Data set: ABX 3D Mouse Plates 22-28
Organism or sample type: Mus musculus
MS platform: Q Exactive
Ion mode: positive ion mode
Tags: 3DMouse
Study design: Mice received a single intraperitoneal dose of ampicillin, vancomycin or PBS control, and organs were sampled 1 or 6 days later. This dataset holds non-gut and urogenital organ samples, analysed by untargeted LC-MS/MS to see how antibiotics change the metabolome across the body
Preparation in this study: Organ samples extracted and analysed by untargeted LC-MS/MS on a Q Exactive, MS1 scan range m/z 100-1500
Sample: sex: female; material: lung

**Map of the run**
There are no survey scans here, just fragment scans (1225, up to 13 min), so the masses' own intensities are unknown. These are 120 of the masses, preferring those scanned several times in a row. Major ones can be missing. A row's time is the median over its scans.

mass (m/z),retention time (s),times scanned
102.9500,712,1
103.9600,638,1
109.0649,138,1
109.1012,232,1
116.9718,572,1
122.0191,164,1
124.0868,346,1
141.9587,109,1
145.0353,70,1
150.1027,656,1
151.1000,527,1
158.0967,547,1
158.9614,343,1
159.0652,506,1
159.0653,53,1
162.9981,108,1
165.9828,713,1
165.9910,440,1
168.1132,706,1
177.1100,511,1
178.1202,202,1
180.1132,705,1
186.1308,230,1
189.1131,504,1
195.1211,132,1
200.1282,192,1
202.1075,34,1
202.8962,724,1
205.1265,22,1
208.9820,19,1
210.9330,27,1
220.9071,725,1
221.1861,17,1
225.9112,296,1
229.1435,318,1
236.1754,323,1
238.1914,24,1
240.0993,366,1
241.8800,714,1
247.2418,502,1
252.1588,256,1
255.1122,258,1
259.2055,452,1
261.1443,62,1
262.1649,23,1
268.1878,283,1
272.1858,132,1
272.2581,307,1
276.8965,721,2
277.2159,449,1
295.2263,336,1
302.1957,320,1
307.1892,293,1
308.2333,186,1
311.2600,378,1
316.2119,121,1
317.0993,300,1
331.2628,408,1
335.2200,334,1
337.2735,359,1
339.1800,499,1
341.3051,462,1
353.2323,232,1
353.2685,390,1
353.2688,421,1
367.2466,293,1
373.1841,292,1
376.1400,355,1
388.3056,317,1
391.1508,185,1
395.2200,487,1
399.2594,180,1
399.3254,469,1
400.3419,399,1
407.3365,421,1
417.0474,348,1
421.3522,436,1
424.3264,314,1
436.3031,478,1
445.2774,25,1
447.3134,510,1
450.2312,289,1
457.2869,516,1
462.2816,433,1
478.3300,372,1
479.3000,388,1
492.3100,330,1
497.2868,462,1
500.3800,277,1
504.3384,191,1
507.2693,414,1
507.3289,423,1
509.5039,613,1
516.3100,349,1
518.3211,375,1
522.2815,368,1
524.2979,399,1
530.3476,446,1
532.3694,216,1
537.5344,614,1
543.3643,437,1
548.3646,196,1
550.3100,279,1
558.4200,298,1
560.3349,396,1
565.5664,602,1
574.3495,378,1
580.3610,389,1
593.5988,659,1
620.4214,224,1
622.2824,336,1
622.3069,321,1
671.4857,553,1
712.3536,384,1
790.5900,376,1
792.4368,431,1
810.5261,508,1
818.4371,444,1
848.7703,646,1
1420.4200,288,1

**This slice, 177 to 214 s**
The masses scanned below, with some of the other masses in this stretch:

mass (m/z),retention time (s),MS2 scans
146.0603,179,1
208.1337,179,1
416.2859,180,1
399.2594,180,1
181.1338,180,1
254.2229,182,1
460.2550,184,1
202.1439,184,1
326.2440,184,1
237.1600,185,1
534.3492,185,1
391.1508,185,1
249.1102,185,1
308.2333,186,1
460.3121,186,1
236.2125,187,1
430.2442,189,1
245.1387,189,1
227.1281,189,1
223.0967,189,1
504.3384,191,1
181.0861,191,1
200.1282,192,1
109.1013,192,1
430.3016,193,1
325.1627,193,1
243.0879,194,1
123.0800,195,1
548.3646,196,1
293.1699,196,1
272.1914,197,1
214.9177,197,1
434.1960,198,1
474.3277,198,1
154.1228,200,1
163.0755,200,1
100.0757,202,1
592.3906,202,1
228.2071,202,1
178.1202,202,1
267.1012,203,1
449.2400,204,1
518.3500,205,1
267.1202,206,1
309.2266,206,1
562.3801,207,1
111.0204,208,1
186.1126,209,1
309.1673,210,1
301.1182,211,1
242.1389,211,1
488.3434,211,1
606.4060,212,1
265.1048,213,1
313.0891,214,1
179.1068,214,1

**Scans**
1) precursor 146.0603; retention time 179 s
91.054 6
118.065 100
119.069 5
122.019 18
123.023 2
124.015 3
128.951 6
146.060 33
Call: The ion is C9H8NO+.
Peaks: 91.054 = C7H7+ (loss of C2HNO) | 118.065 = C8H8N+ (loss of CO) | 146.060 = C9H8NO+ (precursor)

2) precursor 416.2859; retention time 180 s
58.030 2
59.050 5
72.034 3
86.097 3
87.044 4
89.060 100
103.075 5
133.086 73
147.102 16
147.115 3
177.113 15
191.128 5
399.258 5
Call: Ion C18H42NO9+, likely [M+NH4]+ of C18H38O9; structure open. Likely class: Organooxygen compounds.
Peaks: 59.050 = C3H7O+ | 87.044 = C4H7O2+ | 89.060 = C4H9O2+ | 103.075 = C5H11O2+ | 133.086 = C6H13O3+ | 147.102 = C7H15O3+ | 177.113 = C8H17O4+ | 191.128 = C9H19O4+ | 399.258 = C18H39O9+ (loss of NH3)
Possible structures for C18H38O9 [M+NH4]+ (probability): CC(O)COC(C)COCCOCCOCCOCCOCCOCCO (in silico) 13% | COCCOCCOCCOCCOCCOCCOCCOCCCO 5% | COCCOCCOCCOCCOCCOCCOCCOCCOC 5% | CC(CO)OCC(C)OCCOCCOCCOCCOCCOCCO (in silico) 3% | something else 74%

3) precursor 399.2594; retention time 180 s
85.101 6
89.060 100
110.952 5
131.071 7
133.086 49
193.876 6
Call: Comes out with scan 2, and together they fit one molecule, C18H38O9, as [M+NH4]+ there and [M+H]+ here. That would make the ion C18H39O9+.
Peaks: 85.101 = C6H13+ | 89.060 = C4H9O2+ | 131.071 = C6H11O3+ | 133.086 = C6H13O3+

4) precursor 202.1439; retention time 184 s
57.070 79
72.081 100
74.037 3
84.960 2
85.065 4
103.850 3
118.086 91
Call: Ion C10H20NO3+, likely [M+H]+ of C10H19NO3; structure open. Likely class: Carboxylic acids and derivatives.
Peaks: 57.070 = C4H9+ | 72.081 = C4H10N+ | 118.086 = C5H12NO2+ (loss of C5H8O)
Possible structures for C10H19NO3 [M+H]+ (probability): 3-methyl-2-(2-methylbutanoylamino)butanoic acid, CCC(C)C(=O)NC(C(=O)O)C(C)C (in silico) 7% | CC(C)CC(=O)NC(C(=O)O)C(C)C 4% | something else 89%

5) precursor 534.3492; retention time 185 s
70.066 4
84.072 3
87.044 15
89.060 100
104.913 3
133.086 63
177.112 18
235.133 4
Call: Ion C23H52NO12+, likely [M+NH4]+ of C23H48O12; structure open. Likely class: Organooxygen compounds.
Peaks: 87.044 = C4H7O2+ | 89.060 = C4H9O2+ | 133.086 = C6H13O3+ | 177.112 = C8H17O4+

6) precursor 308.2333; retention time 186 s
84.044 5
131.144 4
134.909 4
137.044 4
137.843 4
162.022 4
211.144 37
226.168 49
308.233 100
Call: The ion is C17H30N3O2+. Another ion of the same compound would help confirm this.
Peaks: 84.044 = C4H6NO+ | 131.144 = C8H19O+ | 211.144 = C11H19N2O2+ (loss of C6H11N) | 308.233 = C17H30N3O2+ (precursor)

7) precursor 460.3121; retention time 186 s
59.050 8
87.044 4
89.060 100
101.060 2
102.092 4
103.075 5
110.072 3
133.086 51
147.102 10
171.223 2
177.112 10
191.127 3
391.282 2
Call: Ion C20H46NO10+, likely [M+NH4]+ of C20H42O10; structure open. Likely class: Organooxygen compounds.
Peaks: 59.050 = C3H7O+ | 89.060 = C4H9O2+ | 103.075 = C5H11O2+ | 133.086 = C6H13O3+ | 147.102 = C7H15O3+ | 177.112 = C8H17O4+
Possible structures for C20H42O10 [M+NH4]+ (probability): CC(O)COC(C)COCCOCCOCCOCCOCCOCCOCCO (in silico) 9% | CC(CO)OCC(C)OCCOCCOCCOCCOCCOCCOCCO (in silico) 6% | something else 85%

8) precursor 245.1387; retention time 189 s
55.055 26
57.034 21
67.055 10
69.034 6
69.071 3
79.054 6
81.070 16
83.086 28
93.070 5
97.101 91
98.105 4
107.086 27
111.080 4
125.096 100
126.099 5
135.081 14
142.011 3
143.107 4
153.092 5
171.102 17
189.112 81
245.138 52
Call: The ion is C12H21O5+.
Peaks: 55.055 = C4H7+ | 57.034 = C3H5O+ | 67.055 = C5H7+ | 69.034 = C4H5O+ | 79.054 = C6H7+ | 81.070 = C6H9+ | 83.086 = C6H11+ | 93.070 = C7H9+ | 97.101 = C7H13+ | 107.086 = C8H11+ | 111.080 = C7H11O+ | 125.096 = C8H13O+ | 135.081 = C9H11O+ | 143.107 = C8H15O2+ | 153.092 = C9H13O2+ (loss of C3H8O3) | 171.102 = C9H15O3+ (loss of C3H6O2) | 189.112 = C9H17O4+ (loss of C3H4O) | 245.138 = C12H21O5+ (precursor)

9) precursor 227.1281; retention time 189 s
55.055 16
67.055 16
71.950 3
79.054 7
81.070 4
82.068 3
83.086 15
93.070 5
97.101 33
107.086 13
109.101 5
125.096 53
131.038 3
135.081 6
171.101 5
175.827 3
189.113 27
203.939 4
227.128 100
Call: The ion is C12H19O4+. Possibly formed in the source.
Peaks: 55.055 = C4H7+ | 67.055 = C5H7+ | 79.054 = C6H7+ | 81.070 = C6H9+ | 83.086 = C6H11+ | 93.070 = C7H9+ | 97.101 = C7H13+ | 107.086 = C8H11+ | 109.101 = C8H13+ | 125.096 = C8H13O+ | 135.081 = C9H11O+ (loss of C3H8O3) | 171.101 = C9H15O3+ (loss of C3H4O) | 189.113 = C9H17O4+ (loss of C3H2) | 227.128 = C12H19O4+ (precursor)

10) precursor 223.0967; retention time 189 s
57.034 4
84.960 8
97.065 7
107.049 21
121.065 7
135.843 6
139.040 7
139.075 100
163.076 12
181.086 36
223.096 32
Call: Ion C12H15O4+, likely [M+H]+ of C12H14O4; structure open.
Peaks: 57.034 = C3H5O+ | 97.065 = C6H9O+ | 107.049 = C7H7O+ | 121.065 = C8H9O+ | 139.040 = C7H7O3+ (loss of C5H8O) | 139.075 = C8H11O2+ (loss of C4H4O2) | 163.076 = C10H11O2+ (loss of C2H4O2) | 181.086 = C10H13O3+ (loss of C2H2O) | 223.096 = C12H15O4+ (precursor)

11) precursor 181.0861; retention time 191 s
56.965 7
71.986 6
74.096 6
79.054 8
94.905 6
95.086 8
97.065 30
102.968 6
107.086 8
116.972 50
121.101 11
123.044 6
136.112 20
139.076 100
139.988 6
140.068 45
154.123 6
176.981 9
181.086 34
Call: The ion is C10H13O3+. Possibly formed in the source.
Peaks: 79.054 = C6H7+ | 95.086 = C7H11+ (loss of C3H2O3) | 97.065 = C6H9O+ (loss of C4H4O2) | 107.086 = C8H11+ (loss of C2H2O3) | 123.044 = C7H7O2+ (loss of C3H6O) | 139.076 = C8H11O2+ (loss of C2H2O) | 181.086 = C10H13O3+ (precursor)

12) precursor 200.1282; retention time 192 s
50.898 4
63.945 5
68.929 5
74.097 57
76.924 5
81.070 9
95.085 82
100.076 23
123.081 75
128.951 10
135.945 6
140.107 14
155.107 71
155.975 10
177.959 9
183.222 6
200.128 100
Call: The ion is C10H18NO3+.
Peaks: 74.097 = C4H12N+ | 81.070 = C6H9+ | 95.085 = C7H11+ | 100.076 = C5H10NO+ | 123.081 = C8H11O+ (loss of C2H7NO2) | 140.107 = C8H14NO+ (loss of C2H4O2) | 155.107 = C9H15O2+ (loss of CH3NO) | 200.128 = C10H18NO3+ (precursor)

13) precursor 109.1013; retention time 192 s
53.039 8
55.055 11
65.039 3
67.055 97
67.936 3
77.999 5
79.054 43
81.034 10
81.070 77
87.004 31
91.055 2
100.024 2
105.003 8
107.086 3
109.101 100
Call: The ion is C8H13+.
Peaks: 53.039 = C4H5+ (loss of C4H8) | 55.055 = C4H7+ (loss of C4H6) | 67.055 = C5H7+ (loss of C3H6) | 79.054 = C6H7+ (loss of C2H6) | 81.070 = C6H9+ (loss of C2H4) | 109.101 = C8H13+ (precursor)

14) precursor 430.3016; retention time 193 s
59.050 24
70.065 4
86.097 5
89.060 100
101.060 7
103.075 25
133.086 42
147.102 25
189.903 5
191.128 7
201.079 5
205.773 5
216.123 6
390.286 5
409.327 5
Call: Ion C19H44NO9+, likely [M+NH4]+ of C19H40O9; structure open. Likely class: Organooxygen compounds.
Peaks: 59.050 = C3H7O+ | 89.060 = C4H9O2+ | 101.060 = C5H9O2+ | 103.075 = C5H11O2+ | 133.086 = C6H13O3+ | 147.102 = C7H15O3+ | 191.128 = C9H19O4+ | 216.123 = C10H18NO4+

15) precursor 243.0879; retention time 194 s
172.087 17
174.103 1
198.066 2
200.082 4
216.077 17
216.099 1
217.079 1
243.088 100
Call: [M+H]+ of C12H10N4O2: lumichrome, Cc1cc2nc3[nH]c(=O)[nH]c(=O)c3nc2cc1C.
Peaks: 172.087 = C10H10N3+ (loss of C2HNO2) | 198.066 = C11H8N3O+ (loss of CH3NO) | 200.082 = C11H10N3O+ (loss of HNCO) | 216.077 = C11H10N3O2+ (loss of HCN) | 243.088 = C12H11N4O2+ (precursor)
Possible structures for C12H10N4O2 [M+H]+ (probability): lumichrome, Cc1cc2nc3[nH]c(=O)[nH]c(=O)c3nc2cc1C 95% | something else 5%

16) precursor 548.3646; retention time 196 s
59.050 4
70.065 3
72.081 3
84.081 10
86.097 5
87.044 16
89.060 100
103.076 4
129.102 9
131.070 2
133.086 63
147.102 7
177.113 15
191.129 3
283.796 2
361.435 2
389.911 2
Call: Ion C24H54NO12+, likely [M+NH4]+ of C24H50O12; structure open. Likely class: Organooxygen compounds.
Peaks: 87.044 = C4H7O2+ | 89.060 = C4H9O2+ | 133.086 = C6H13O3+ | 147.102 = C7H15O3+ | 177.113 = C8H17O4+
Possible structures for C24H50O12 [M+NH4]+ (probability): CCOCCOCCOCCOCCOCCOCCOCCOCCOCCOCCOCCO (in silico) 13% | something else 87%

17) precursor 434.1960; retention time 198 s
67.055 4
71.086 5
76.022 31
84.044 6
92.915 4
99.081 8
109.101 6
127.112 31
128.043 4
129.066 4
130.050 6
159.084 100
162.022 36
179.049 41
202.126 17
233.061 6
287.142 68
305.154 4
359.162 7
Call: Ion C18H32N3O7S+, likely [M+H]+ of C18H31N3O7S; structure open. Likely class: Carboxylic acids and derivatives.
Peaks: 71.086 = C5H11+ | 76.022 = C2H6NS+ | 84.044 = C4H6NO+ | 99.081 = C6H11O+ | 109.101 = C8H13+ | 127.112 = C8H15O+ | 130.050 = C5H8NO3+ | 159.084 = C8H15OS+ | 162.022 = C5H8NO3S+ | 202.126 = C10H20NOS+ | 233.061 = C16H9O2+ | 287.142 = C13H23N2O3S+ | 305.154 = C13H25N2O4S+ | 359.162 = C16H27N2O5S+ (loss of C2H5NO2)
Possible structures for C18H31N3O7S [M+H]+ (probability): CCCCCC(=O)CCSCC(NC(=O)CCC(N)C(=O)O)C(=O)NCC(=O)O (in silico) 21% | something else 79%

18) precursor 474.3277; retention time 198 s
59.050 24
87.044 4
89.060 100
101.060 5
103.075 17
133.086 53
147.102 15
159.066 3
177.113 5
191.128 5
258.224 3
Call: Ion C21H48NO10+, likely [M+NH4]+ of C21H44O10; structure open. Likely class: Organooxygen compounds.
Peaks: 59.050 = C3H7O+ | 87.044 = C4H7O2+ | 89.060 = C4H9O2+ | 101.060 = C5H9O2+ | 103.075 = C5H11O2+ | 133.086 = C6H13O3+ | 147.102 = C7H15O3+ | 177.113 = C8H17O4+ | 191.128 = C9H19O4+
Possible structures for C21H44O10 [M+NH4]+ (probability): CCOCCOCCOCCOCCOCCOCCOCCOCCOCCOC 12% | something else 88%

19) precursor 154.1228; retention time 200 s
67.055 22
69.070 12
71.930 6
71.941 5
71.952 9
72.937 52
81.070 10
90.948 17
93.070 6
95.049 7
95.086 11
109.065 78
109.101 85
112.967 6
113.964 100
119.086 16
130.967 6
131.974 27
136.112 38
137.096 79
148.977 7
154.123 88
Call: The ion is C9H16NO+.
Peaks: 67.055 = C5H7+ (loss of C4H9NO) | 69.070 = C5H9+ (loss of C4H7NO) | 81.070 = C6H9+ (loss of C3H7NO) | 93.070 = C7H9+ (loss of C2H7NO) | 95.049 = C6H7O+ (loss of C3H9N) | 95.086 = C7H11+ (loss of C2H5NO) | 109.065 = C7H9O+ (loss of C2H7N) | 109.101 = C8H13+ (loss of CH3NO) | 119.086 = C9H11+ (loss of H2O + NH3) | 136.112 = C9H14N+ (loss of H2O) | 137.096 = C9H13O+ (loss of NH3) | 154.123 = C9H16NO+ (precursor)

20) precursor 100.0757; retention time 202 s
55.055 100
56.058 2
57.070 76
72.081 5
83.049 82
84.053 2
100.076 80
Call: The ion is C5H10NO+.
Peaks: 55.055 = C4H7+ (loss of CH3NO) | 57.070 = C4H9+ (loss of HNCO) | 72.081 = C4H10N+ (loss of CO) | 83.049 = C5H7O+ (loss of NH3) | 100.076 = C5H10NO+ (precursor)

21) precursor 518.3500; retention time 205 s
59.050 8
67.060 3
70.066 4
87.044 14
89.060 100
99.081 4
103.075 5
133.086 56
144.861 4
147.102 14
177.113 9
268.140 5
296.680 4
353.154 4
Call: Ion C23H52NO11+, likely [M+NH4]+ of C23H48O11; structure open. Likely class: Organooxygen compounds.
Peaks: 59.050 = C3H7O+ | 87.044 = C4H7O2+ | 89.060 = C4H9O2+ | 103.075 = C5H11O2+ | 133.086 = C6H13O3+ | 147.102 = C7H15O3+ | 177.113 = C8H17O4+ | 268.140 = C10H22NO7+

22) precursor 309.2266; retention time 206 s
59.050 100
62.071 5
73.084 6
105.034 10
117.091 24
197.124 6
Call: Ion C15H33O6+, likely [M+H]+ of C15H32O6; structure open.
Peaks: 59.050 = C3H7O+ | 105.034 = C7H5O+ | 117.091 = C6H13O2+
Possible structures for C15H32O6 [M+H]+ (probability): PPG (5), CC(O)COC(C)COC(C)COC(C)COC(C)CO 28% | CC(O)COCC(C)OC(C)COCC(C)OC(C)CO 8% | CC(O)COC(C)COCC(C)OCC(C)OCC(C)O 4% | OCCCOCCCOCCCOCCCOCCCO 3% | something else 57%

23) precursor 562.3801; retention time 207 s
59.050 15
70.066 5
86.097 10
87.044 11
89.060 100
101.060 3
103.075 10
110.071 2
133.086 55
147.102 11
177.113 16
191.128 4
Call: Ion C25H56NO12+, likely [M+NH4]+ of C25H52O12; structure open. Likely class: Organooxygen compounds.
Peaks: 59.050 = C3H7O+ | 87.044 = C4H7O2+ | 89.060 = C4H9O2+ | 103.075 = C5H11O2+ | 133.086 = C6H13O3+ | 147.102 = C7H15O3+ | 177.113 = C8H17O4+
Possible structures for C25H52O12 [M+NH4]+ (probability): CC(C)OCCOCCOCCOCCOCCOCCOCCOCCOCCOCCOCCO 6% | CCOCCOCCOCCOCCOCCOCCOCCOCCOCCOCCOCCOC 5% | CC(COCCOCCOCCOCCOCCO)OCC(C)OCC(C)OCCOCCOCCO (in silico) 4% | something else 85%

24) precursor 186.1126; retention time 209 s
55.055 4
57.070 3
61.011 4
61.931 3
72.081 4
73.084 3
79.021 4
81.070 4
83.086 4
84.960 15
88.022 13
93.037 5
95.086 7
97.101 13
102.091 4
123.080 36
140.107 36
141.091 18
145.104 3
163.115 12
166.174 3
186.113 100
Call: The ion is C9H16NO3+.
Peaks: 55.055 = C4H7+ | 57.070 = C4H9+ | 72.081 = C4H10N+ | 81.070 = C6H9+ | 83.086 = C6H11+ | 95.086 = C7H11+ (loss of C2H5NO3) | 97.101 = C7H13+ (loss of C2H3NO3) | 102.091 = C5H12NO+ (loss of C4H4O2) | 123.080 = C8H11O+ (loss of CH5NO2) | 140.107 = C8H14NO+ (loss of CH2O2) | 141.091 = C8H13O2+ (loss of CH3NO) | 186.113 = C9H16NO3+ (precursor)

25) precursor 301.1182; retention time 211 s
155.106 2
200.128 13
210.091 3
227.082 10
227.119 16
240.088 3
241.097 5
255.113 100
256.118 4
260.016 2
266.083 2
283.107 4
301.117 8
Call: Ion C16H17N2O4+, likely [M+H]+ of C16H16N2O4; structure open.
Peaks: 227.082 = C13H11N2O2+ (loss of C3H6O2) | 227.119 = C14H15N2O+ (loss of C2H2O3) | 241.097 = C14H13N2O2+ (loss of C2H4O2) | 255.113 = C15H15N2O2+ (loss of CH2O2) | 283.107 = C16H15N2O3+ (loss of H2O) | 301.117 = C16H17N2O4+ (precursor)
Possible structures for C16H16N2O4 [M+H]+ (probability): C=CC1=C(C)C(=CC2=C(C)C(=CCC(=O)O)C(=O)N2)NC1=O (in silico) 5% | C=CC1=C(C)C(=O)NC1=CC1=C(C)C(=CCC(=O)O)C(=O)N1 (in silico) 5% | something else 90%

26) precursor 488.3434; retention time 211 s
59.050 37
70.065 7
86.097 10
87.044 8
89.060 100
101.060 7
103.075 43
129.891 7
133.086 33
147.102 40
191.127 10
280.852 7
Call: Ion C22H50NO10+, likely [M+NH4]+ of C22H46O10; structure open.
Peaks: 59.050 = C3H7O+ | 87.044 = C4H7O2+ | 89.060 = C4H9O2+ | 101.060 = C5H9O2+ | 103.075 = C5H11O2+ | 133.086 = C6H13O3+ | 147.102 = C7H15O3+ | 191.127 = C9H19O4+
Possible structures for C22H46O10 [M+NH4]+ (probability): CCCOCCOCCOCCOCCOCCOCCOCCOCCOCCOC 28% | COCCOCCOCCOCCOCCOCCOCCOCCOCCOC(C)C 11% | something else 61%

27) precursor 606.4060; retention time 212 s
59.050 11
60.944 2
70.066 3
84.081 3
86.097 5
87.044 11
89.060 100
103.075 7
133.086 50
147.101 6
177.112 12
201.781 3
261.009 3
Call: Ion C27H60NO13+, likely [M+NH4]+ of C27H56O13; structure open.
Peaks: 59.050 = C3H7O+ | 87.044 = C4H7O2+ | 89.060 = C4H9O2+ | 103.075 = C5H11O2+ | 133.086 = C6H13O3+ | 147.101 = C7H15O3+ | 177.112 = C8H17O4+

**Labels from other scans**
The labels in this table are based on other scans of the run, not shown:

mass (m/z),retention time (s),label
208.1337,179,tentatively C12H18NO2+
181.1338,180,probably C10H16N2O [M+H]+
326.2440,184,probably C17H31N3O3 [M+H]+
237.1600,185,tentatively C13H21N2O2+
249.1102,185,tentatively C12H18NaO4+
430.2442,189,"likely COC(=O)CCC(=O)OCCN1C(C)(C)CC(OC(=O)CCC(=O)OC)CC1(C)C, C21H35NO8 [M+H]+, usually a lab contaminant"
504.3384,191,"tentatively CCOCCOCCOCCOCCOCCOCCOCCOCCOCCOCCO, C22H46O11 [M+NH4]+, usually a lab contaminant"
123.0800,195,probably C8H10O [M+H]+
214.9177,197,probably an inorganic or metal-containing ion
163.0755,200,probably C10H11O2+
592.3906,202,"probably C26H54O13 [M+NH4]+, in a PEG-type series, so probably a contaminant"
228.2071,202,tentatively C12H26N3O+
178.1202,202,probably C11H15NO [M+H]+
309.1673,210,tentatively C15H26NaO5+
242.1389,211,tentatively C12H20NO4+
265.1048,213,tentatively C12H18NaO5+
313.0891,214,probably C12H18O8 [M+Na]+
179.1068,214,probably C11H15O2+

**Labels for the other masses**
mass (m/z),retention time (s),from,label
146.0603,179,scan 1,C9H8NO+
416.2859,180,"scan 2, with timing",probably [M+NH4]+ of the molecule that gives 399.2594 (C18H38O9)
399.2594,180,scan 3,probably C18H38O9 [M+H]+
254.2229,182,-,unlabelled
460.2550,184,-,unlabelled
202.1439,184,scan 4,probably C10H19NO3 [M+H]+
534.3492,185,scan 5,probably C23H48O12 [M+NH4]+
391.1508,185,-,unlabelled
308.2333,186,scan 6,probably C17H30N3O2+
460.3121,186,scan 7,"probably C20H42O10 [M+NH4]+, in a PEG-type series, so probably a contaminant"
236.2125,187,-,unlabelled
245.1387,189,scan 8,C12H21O5+
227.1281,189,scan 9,C12H19O4+
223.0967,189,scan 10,probably C12H14O4 [M+H]+
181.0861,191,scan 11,probably C10H13O3+
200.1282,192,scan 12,C10H18NO3+
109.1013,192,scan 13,C8H13+
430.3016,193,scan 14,probably C19H40O9 [M+NH4]+
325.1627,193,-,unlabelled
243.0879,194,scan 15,"lumichrome, C12H10N4O2 [M+H]+"
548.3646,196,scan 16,"probably C24H50O12 [M+NH4]+, in a PEG-type series, so probably a contaminant"
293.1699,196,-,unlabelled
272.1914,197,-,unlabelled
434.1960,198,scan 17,probably C18H31N3O7S [M+H]+
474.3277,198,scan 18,probably C21H44O10 [M+NH4]+
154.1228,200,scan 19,C9H16NO+
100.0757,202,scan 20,C5H10NO+
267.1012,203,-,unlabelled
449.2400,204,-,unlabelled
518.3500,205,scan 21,probably C23H48O11 [M+NH4]+
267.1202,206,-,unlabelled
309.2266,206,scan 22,probably C15H32O6 [M+H]+
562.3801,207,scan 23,probably C25H52O12 [M+NH4]+
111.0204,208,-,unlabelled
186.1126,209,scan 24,C9H16NO3+
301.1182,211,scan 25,probably C16H16N2O4 [M+H]+
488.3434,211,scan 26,probably C22H46O10 [M+NH4]+
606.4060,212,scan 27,probably C27H56O13 [M+NH4]+

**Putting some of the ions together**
- At 180 s, 2 masses probably come from one molecule, C18H38O9: 399.2594 [M+H]+ and 416.2859 [M+NH4]+.